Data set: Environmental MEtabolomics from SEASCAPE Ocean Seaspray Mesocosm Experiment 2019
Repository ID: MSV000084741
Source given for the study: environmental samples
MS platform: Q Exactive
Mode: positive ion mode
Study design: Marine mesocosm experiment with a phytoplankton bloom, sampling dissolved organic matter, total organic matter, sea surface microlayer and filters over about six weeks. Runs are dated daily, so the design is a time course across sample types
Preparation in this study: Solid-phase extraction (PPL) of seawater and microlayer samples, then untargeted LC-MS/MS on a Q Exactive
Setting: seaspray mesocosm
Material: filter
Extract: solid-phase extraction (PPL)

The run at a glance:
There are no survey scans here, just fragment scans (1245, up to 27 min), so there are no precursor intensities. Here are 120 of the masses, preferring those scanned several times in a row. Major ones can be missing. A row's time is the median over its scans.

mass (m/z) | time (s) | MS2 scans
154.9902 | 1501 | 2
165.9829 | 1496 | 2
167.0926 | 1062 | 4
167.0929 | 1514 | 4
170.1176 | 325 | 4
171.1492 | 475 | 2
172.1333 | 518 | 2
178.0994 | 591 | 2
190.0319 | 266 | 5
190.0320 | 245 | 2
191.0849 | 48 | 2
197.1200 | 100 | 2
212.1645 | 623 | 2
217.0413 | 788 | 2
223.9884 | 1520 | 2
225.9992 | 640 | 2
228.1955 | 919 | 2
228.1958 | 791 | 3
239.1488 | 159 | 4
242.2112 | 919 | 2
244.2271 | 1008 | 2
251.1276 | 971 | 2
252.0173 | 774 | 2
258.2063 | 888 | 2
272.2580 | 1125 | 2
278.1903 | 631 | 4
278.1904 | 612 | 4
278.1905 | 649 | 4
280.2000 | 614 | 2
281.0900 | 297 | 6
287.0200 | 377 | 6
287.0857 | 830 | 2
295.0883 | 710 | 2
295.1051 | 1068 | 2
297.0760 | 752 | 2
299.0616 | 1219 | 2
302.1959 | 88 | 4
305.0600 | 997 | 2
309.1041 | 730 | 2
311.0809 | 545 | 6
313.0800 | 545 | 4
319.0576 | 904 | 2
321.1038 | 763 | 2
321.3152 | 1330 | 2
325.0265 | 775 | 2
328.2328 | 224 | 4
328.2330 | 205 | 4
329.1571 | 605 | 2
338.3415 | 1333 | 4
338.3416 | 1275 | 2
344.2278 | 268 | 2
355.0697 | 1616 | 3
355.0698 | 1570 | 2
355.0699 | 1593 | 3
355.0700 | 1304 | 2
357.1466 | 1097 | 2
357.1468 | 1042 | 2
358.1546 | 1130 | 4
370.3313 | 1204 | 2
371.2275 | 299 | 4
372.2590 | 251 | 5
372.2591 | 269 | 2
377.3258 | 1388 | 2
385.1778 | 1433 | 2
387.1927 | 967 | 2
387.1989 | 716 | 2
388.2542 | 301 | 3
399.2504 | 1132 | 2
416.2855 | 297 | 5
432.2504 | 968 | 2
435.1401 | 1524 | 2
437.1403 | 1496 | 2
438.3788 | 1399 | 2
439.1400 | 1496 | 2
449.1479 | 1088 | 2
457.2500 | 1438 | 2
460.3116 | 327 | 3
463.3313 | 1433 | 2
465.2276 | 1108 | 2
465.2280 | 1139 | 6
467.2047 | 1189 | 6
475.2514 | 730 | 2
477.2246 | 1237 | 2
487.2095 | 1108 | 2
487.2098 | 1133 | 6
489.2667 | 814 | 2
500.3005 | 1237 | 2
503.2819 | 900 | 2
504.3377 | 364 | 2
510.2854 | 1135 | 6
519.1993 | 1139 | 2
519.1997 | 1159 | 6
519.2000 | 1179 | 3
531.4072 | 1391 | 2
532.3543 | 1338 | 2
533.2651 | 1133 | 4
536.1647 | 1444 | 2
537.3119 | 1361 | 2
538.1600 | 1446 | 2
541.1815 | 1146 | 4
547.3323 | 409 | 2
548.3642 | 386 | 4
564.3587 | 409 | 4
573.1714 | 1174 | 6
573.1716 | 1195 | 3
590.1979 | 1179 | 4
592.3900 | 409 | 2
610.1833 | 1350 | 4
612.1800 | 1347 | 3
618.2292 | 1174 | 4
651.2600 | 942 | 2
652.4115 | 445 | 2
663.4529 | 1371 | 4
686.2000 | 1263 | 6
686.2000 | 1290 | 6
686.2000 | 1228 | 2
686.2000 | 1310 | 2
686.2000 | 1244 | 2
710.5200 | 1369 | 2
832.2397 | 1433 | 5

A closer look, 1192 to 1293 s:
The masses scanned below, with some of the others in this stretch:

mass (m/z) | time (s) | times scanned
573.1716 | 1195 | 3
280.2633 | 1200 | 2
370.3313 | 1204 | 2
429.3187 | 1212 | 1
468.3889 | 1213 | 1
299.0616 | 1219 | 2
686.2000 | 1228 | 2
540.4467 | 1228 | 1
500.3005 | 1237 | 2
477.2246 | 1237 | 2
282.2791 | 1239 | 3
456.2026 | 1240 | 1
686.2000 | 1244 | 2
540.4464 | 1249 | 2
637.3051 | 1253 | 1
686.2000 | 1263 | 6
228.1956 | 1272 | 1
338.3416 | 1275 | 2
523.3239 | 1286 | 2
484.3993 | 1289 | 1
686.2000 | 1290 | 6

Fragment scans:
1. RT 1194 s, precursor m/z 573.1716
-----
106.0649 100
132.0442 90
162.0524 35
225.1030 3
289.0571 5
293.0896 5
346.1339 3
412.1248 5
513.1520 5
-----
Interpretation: Tentatively O=C(Nc1ccc(Cc2ccc(NC(=O)Nc3ccccc3C(F)(F)F)cc2)cc1)Nc1ccccc1C(F)(F)F (C29H22F6N4O2, [M+H]+). Likely class: Benzene and substituted derivatives.
Annotated peaks: 106.0649 C7H8N+; 132.0442 C8H6NO+; 162.0524 C7H7F3N+; 293.0896 C15H12F3N2O+
Candidates for C29H22F6N4O2 [M+H]+, with the chance of each: O=C(Nc1ccc(Cc2ccc(NC(=O)Nc3ccccc3C(F)(F)F)cc2)cc1)Nc1ccccc1C(F)(F)F (0.56); O=C(Nc1ccc(Cc2ccc(NC(=O)Nc3cccc(C(F)(F)F)c3)cc2)cc1)Nc1cccc(C(F)(F)F)c1 (0.11); other (0.33)

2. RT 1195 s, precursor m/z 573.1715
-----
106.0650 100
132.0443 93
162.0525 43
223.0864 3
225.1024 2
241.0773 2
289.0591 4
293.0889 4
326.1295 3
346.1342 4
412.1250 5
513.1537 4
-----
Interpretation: Tentatively O=C(Nc1ccc(Cc2ccc(NC(=O)Nc3ccccc3C(F)(F)F)cc2)cc1)Nc1ccccc1C(F)(F)F (C29H22F6N4O2, [M+H]+). Likely class: Benzene and substituted derivatives.
Annotated peaks: 106.0650 C7H8N+; 162.0525 C7H7F3N+
Candidates for C29H22F6N4O2 [M+H]+, with the chance of each: O=C(Nc1ccc(Cc2ccc(NC(=O)Nc3ccccc3C(F)(F)F)cc2)cc1)Nc1ccccc1C(F)(F)F (0.56); O=C(Nc1ccc(Cc2ccc(NC(=O)Nc3cccc(C(F)(F)F)c3)cc2)cc1)Nc1cccc(C(F)(F)F)c1 (0.11); other (0.33)

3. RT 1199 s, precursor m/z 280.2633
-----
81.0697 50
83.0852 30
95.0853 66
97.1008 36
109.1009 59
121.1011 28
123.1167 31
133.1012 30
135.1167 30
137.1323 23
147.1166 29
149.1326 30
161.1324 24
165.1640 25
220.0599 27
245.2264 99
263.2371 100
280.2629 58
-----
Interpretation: Composition C18H34NO+; not identified further.
Annotated peaks: 81.0697 C6H9+ (C12H25NO lost); 83.0852 C6H11+ (C12H23NO lost); 95.0853 C7H11+ (C11H23NO lost); 97.1008 C7H13+ (C11H21NO lost); 109.1009 C8H13+ (C10H21NO lost); 121.1011 C9H13+ (C9H21NO lost); 123.1167 C9H15+ (C9H19NO lost); 133.1012 C10H13+; 135.1167 C10H15+ (C8H19NO lost); 137.1323 C10H17+ (C8H17NO lost); 147.1166 C11H15+; 149.1326 C11H17+ (C7H17NO lost); 165.1640 C12H21+ (C6H13NO lost); 245.2264 C18H29+ (H2O + NH3 lost); 263.2371 C18H31O+ (NH3 lost); 280.2629 precursor

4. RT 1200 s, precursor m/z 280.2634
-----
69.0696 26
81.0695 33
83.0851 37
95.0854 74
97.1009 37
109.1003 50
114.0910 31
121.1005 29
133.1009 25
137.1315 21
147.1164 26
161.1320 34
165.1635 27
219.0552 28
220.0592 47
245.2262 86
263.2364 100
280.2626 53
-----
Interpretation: Probably FA 18:2 amide, C18H33NO, as [M+H]+.
Annotated peaks: 69.0696 C5H9+; 81.0695 C6H9+ (C12H25NO lost); 83.0851 C6H11+ (C12H23NO lost); 95.0854 C7H11+ (C11H23NO lost); 97.1009 C7H13+ (C11H21NO lost); 109.1003 C8H13+ (C10H21NO lost); 114.0910 C6H12NO+ (C12H22 lost); 121.1005 C9H13+ (C9H21NO lost); 133.1009 C10H13+; 137.1315 C10H17+ (C8H17NO lost); 147.1164 C11H15+; 165.1635 C12H21+ (C6H13NO lost); 245.2262 C18H29+ (H2O + NH3 lost); 263.2364 C18H31O+ (NH3 lost); 280.2626 precursor

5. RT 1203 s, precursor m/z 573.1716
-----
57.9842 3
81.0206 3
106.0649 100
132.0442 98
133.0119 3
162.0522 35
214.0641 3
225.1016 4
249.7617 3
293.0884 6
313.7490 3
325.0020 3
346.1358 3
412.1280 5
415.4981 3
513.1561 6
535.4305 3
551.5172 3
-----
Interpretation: Tentatively O=C(Nc1ccc(Cc2ccc(NC(=O)Nc3ccccc3C(F)(F)F)cc2)cc1)Nc1ccccc1C(F)(F)F (C29H22F6N4O2, [M+H]+). Likely class: Benzene and substituted derivatives.
Annotated peaks: 106.0649 C7H8N+; 132.0442 C8H6NO+; 162.0522 C7H7F3N+; 225.1016 C14H13N2O+
Candidates for C29H22F6N4O2 [M+H]+, with the chance of each: O=C(Nc1ccc(Cc2ccc(NC(=O)Nc3ccccc3C(F)(F)F)cc2)cc1)Nc1ccccc1C(F)(F)F (0.55); O=C(Nc1ccc(Cc2ccc(NC(=O)Nc3cccc(C(F)(F)F)c3)cc2)cc1)Nc1cccc(C(F)(F)F)c1 (0.11); other (0.34)

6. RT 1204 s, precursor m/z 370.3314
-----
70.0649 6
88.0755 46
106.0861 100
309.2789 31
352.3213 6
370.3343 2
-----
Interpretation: [M+H]+ of C22H43NO3. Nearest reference: FA 18:1 amide of diethanolamine; the fit is partial. Class: N-acyl amide.
Annotated peaks: 70.0649 C4H8N+; 88.0755 C4H10NO+; 106.0861 C4H12NO2+; 309.2789 C20H37O2+ (C2H7NO lost); 352.3213 C22H42NO2+ (H2O lost); 370.3343 precursor

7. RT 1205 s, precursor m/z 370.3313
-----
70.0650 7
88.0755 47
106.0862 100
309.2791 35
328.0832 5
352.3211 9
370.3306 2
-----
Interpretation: [M+H]+ of FA 18:1 amide of diethanolamine, C22H43NO3.
Annotated peaks: 70.0650 C4H8N+; 88.0755 C4H10NO+; 106.0862 C4H12NO2+; 309.2791 C20H37O2+ (C2H7NO lost); 352.3211 C22H42NO2+ (H2O lost); 370.3306 precursor

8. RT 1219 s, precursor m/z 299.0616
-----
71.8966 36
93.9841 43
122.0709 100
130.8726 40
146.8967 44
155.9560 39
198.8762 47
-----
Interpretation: Likely inorganic or metal-containing ion.

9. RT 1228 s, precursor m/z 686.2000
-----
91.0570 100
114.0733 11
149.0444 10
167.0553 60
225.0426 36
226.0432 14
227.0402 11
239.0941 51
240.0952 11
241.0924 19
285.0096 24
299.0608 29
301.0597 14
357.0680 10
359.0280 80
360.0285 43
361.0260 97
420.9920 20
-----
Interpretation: By mass alone: 149.0444 C5H9O5+. Formula: undetermined. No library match.

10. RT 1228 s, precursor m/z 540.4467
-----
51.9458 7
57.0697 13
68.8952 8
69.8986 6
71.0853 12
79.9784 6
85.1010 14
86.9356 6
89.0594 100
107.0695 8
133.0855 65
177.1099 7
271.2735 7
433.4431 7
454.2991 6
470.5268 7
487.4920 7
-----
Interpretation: Tentatively CCCCCCCCCCCCCCOCCOCCOCCOCCOCCOCCOCCO or a related isomer (C28H58O8, [M+NH4]+). Likely class: Organooxygen compounds.
Annotated peaks: 57.0697 C4H9+; 71.0853 C5H11+; 85.1010 C6H13+; 107.0695 C4H11O3+
Candidates for C28H58O8 [M+NH4]+, with the chance of each: CCCCCCCCCCCCCCOCCOCCOCCOCCOCCOCCOCCO (0.44); other (0.56)

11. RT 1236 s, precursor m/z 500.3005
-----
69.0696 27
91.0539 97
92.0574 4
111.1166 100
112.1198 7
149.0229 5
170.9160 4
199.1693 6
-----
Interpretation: Likely formula C29H38O6 ([M+NH4]+, ion C29H42NO6+). Likely class: Benzene and substituted derivatives.
Annotated peaks: 69.0696 C5H9+; 91.0539 C7H7+; 111.1166 C8H15+; 149.0229 C8H5O3+; 199.1693 C12H23O2+

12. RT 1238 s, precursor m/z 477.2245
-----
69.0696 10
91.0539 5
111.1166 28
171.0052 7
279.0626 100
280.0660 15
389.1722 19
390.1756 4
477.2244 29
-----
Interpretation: Tentatively CC(C)C(=O)OCC(C)(C)C(OC(=O)c1ccccc1C(=O)OCc1ccccc1)C(C)C or a related isomer (C27H34O6, [M+Na]+). Likely class: Benzene and substituted derivatives.
Annotated peaks: 69.0696 C5H9+; 91.0539 C7H7+; 111.1166 C8H15+; 279.0626 C15H12NaO4+ (C12H22O2 lost); 389.1722 C23H26NaO4+ (C4H8O2 lost); 477.2244 precursor

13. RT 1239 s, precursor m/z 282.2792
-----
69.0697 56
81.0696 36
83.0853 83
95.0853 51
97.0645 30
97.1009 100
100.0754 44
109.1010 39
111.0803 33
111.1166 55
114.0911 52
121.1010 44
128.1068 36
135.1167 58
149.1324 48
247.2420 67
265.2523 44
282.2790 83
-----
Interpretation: Tentatively the lipid FA 18:1 amide (C18H35NO, [M+H]+).
Annotated peaks: 69.0697 C5H9+; 81.0696 C6H9+; 83.0853 C6H11+ (C12H25NO lost); 95.0853 C7H11+ (C11H25NO lost); 97.0645 C6H9O+ (C12H27N lost); 97.1009 C7H13+ (C11H23NO lost); 100.0754 C5H10NO+ (C13H26 lost); 109.1010 C8H13+ (C10H23NO lost); 111.0803 C7H11O+ (C11H25N lost); 111.1166 C8H15+ (C10H21NO lost); 114.0911 C6H12NO+ (C12H24 lost); 121.1010 C9H13+; 128.1068 C7H14NO+ (C11H22 lost); 135.1167 C10H15+; 149.1324 C11H17+; 247.2420 C18H31+ (H2O + NH3 lost); 265.2523 C18H33O+ (NH3 lost); 282.2790 precursor

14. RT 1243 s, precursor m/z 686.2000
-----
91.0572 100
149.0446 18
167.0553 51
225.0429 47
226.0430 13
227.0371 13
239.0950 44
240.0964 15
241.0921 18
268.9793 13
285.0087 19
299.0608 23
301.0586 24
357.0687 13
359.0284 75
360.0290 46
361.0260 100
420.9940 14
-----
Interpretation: By mass alone: 149.0446 C5H9O5+. Formula: undetermined. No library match.

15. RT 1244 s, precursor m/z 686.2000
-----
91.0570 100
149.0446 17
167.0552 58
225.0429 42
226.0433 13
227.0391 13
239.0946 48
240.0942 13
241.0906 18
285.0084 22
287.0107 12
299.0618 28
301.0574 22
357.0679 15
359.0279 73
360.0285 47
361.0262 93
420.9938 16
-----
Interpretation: By mass alone: 149.0446 C5H9O5+. Formula: undetermined. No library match.

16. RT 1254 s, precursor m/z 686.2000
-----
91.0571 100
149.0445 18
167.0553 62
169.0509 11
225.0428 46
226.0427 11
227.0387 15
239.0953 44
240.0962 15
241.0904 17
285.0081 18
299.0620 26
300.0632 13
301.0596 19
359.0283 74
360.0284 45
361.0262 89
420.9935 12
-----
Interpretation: By mass alone: 169.0509 C9H5N4+, 149.0445 C5H9O5+. Formula: undetermined. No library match.

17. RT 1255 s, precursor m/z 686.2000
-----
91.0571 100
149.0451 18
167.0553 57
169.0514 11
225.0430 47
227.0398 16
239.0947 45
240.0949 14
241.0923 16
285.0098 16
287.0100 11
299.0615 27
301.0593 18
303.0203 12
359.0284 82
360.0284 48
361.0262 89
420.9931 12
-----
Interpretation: By mass alone: 149.0451 C6H5N4O+. Formula: undetermined. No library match.

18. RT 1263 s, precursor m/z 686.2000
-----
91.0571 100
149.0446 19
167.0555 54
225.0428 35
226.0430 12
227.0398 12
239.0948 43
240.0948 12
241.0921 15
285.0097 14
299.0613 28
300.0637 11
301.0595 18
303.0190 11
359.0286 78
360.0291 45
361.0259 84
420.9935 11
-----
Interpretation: By mass alone: 149.0446 C5H9O5+. Formula: undetermined. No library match.

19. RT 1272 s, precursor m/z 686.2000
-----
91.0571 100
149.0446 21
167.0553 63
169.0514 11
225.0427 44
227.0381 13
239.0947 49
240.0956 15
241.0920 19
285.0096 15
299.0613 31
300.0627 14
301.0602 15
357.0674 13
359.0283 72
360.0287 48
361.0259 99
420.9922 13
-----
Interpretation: By mass alone: 149.0446 C5H9O5+. Formula: undetermined. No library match.

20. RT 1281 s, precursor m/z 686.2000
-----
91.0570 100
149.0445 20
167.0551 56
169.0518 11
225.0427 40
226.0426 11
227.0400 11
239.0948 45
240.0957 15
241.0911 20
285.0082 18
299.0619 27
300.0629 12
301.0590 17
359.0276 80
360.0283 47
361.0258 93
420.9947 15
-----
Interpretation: By mass alone: 149.0445 C5H9O5+. Formula: undetermined. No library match.

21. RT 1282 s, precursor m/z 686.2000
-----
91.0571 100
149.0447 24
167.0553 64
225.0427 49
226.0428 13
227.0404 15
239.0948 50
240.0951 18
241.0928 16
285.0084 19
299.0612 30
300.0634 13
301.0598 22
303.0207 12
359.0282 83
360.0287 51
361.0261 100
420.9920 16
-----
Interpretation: Formula: undetermined. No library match.

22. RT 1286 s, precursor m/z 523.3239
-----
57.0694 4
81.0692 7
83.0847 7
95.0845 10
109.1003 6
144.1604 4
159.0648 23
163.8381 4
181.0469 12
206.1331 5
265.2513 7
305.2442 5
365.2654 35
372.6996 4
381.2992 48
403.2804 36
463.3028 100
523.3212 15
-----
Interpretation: Likely formula C27H48O8 ([M+Na]+, ion C27H48NaO8+).
Annotated peaks: 81.0692 C6H9+; 83.0847 C6H11+; 95.0845 C7H11+; 109.1003 C8H13+; 159.0648 C7H11O4+; 181.0469 C7H10NaO4+; 265.2513 C18H33O+; 305.2442 C18H34NaO2+; 365.2654 C20H38NaO4+ (C7H10O4 lost); 381.2992 C23H41O4+ (C4H7NaO4 lost); 403.2804 C23H40NaO4+ (C4H8O4 lost); 463.3028 C25H44NaO6+ (C2H4O2 lost); 523.3212 precursor

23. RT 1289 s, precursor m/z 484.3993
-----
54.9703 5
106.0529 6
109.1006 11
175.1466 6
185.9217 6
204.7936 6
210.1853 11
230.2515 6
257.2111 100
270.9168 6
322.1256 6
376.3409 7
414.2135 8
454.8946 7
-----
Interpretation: Ion formula probably C28H54NO5+.
Annotated peaks: 109.1006 C8H13+; 210.1853 C13H24NO+; 257.2111 C15H29O3+; 376.3409 C21H46NO4+ (C7H8O lost)

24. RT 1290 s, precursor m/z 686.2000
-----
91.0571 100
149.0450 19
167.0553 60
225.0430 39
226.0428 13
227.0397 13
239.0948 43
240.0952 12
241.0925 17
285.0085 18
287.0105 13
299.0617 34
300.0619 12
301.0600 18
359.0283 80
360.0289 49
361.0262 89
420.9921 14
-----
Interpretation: By mass alone: 149.0450 C6H5N4O+. Formula: undetermined. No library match.

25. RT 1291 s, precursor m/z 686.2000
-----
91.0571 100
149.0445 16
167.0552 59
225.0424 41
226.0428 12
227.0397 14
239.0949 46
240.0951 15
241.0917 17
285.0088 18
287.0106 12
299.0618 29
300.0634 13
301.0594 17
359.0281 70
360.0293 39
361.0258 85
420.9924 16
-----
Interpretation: By mass alone: 149.0445 C5H9O5+. Formula: undetermined. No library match.

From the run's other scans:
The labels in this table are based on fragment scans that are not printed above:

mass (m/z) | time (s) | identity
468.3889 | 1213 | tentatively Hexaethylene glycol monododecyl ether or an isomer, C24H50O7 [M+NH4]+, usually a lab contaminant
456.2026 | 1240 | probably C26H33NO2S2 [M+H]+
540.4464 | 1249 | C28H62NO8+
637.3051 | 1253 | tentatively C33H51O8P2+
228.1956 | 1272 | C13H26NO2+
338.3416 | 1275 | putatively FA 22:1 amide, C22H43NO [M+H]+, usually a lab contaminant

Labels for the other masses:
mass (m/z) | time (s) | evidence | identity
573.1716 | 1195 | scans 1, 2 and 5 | tentatively O=C(Nc1ccc(Cc2ccc(NC(=O)Nc3ccccc3C(F)(F)F)cc2)cc1)Nc1ccccc1C(F)(F)F, C29H22F6N4O2 [M+H]+
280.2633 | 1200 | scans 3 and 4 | likely FA 18:2 amide, C18H33NO [M+H]+
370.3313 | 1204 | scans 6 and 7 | FA 18:1 amide of diethanolamine, C22H43NO3 [M+H]+, usually a lab contaminant
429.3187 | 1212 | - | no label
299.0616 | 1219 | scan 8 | probably an inorganic or metal-containing ion
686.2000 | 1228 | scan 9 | no label
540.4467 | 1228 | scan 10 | tentatively CCCCCCCCCCCCCCOCCOCCOCCOCCOCCOCCOCCO or an isomer, C28H58O8 [M+NH4]+, usually a lab contaminant
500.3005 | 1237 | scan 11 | probably C29H38O6 [M+NH4]+
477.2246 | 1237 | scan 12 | tentatively CC(C)C(=O)OCC(C)(C)C(OC(=O)c1ccccc1C(=O)OCc1ccccc1)C(C)C or an isomer, C27H34O6 [M+Na]+, usually a lab contaminant
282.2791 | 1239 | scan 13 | tentatively FA 18:1 amide, C18H35NO [M+H]+, usually a lab contaminant
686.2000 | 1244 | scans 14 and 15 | no label
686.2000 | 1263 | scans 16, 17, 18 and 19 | no label
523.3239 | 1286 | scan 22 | probably C27H48O8 [M+Na]+
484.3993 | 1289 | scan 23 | tentatively C28H54NO5+
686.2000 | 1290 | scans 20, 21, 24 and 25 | no label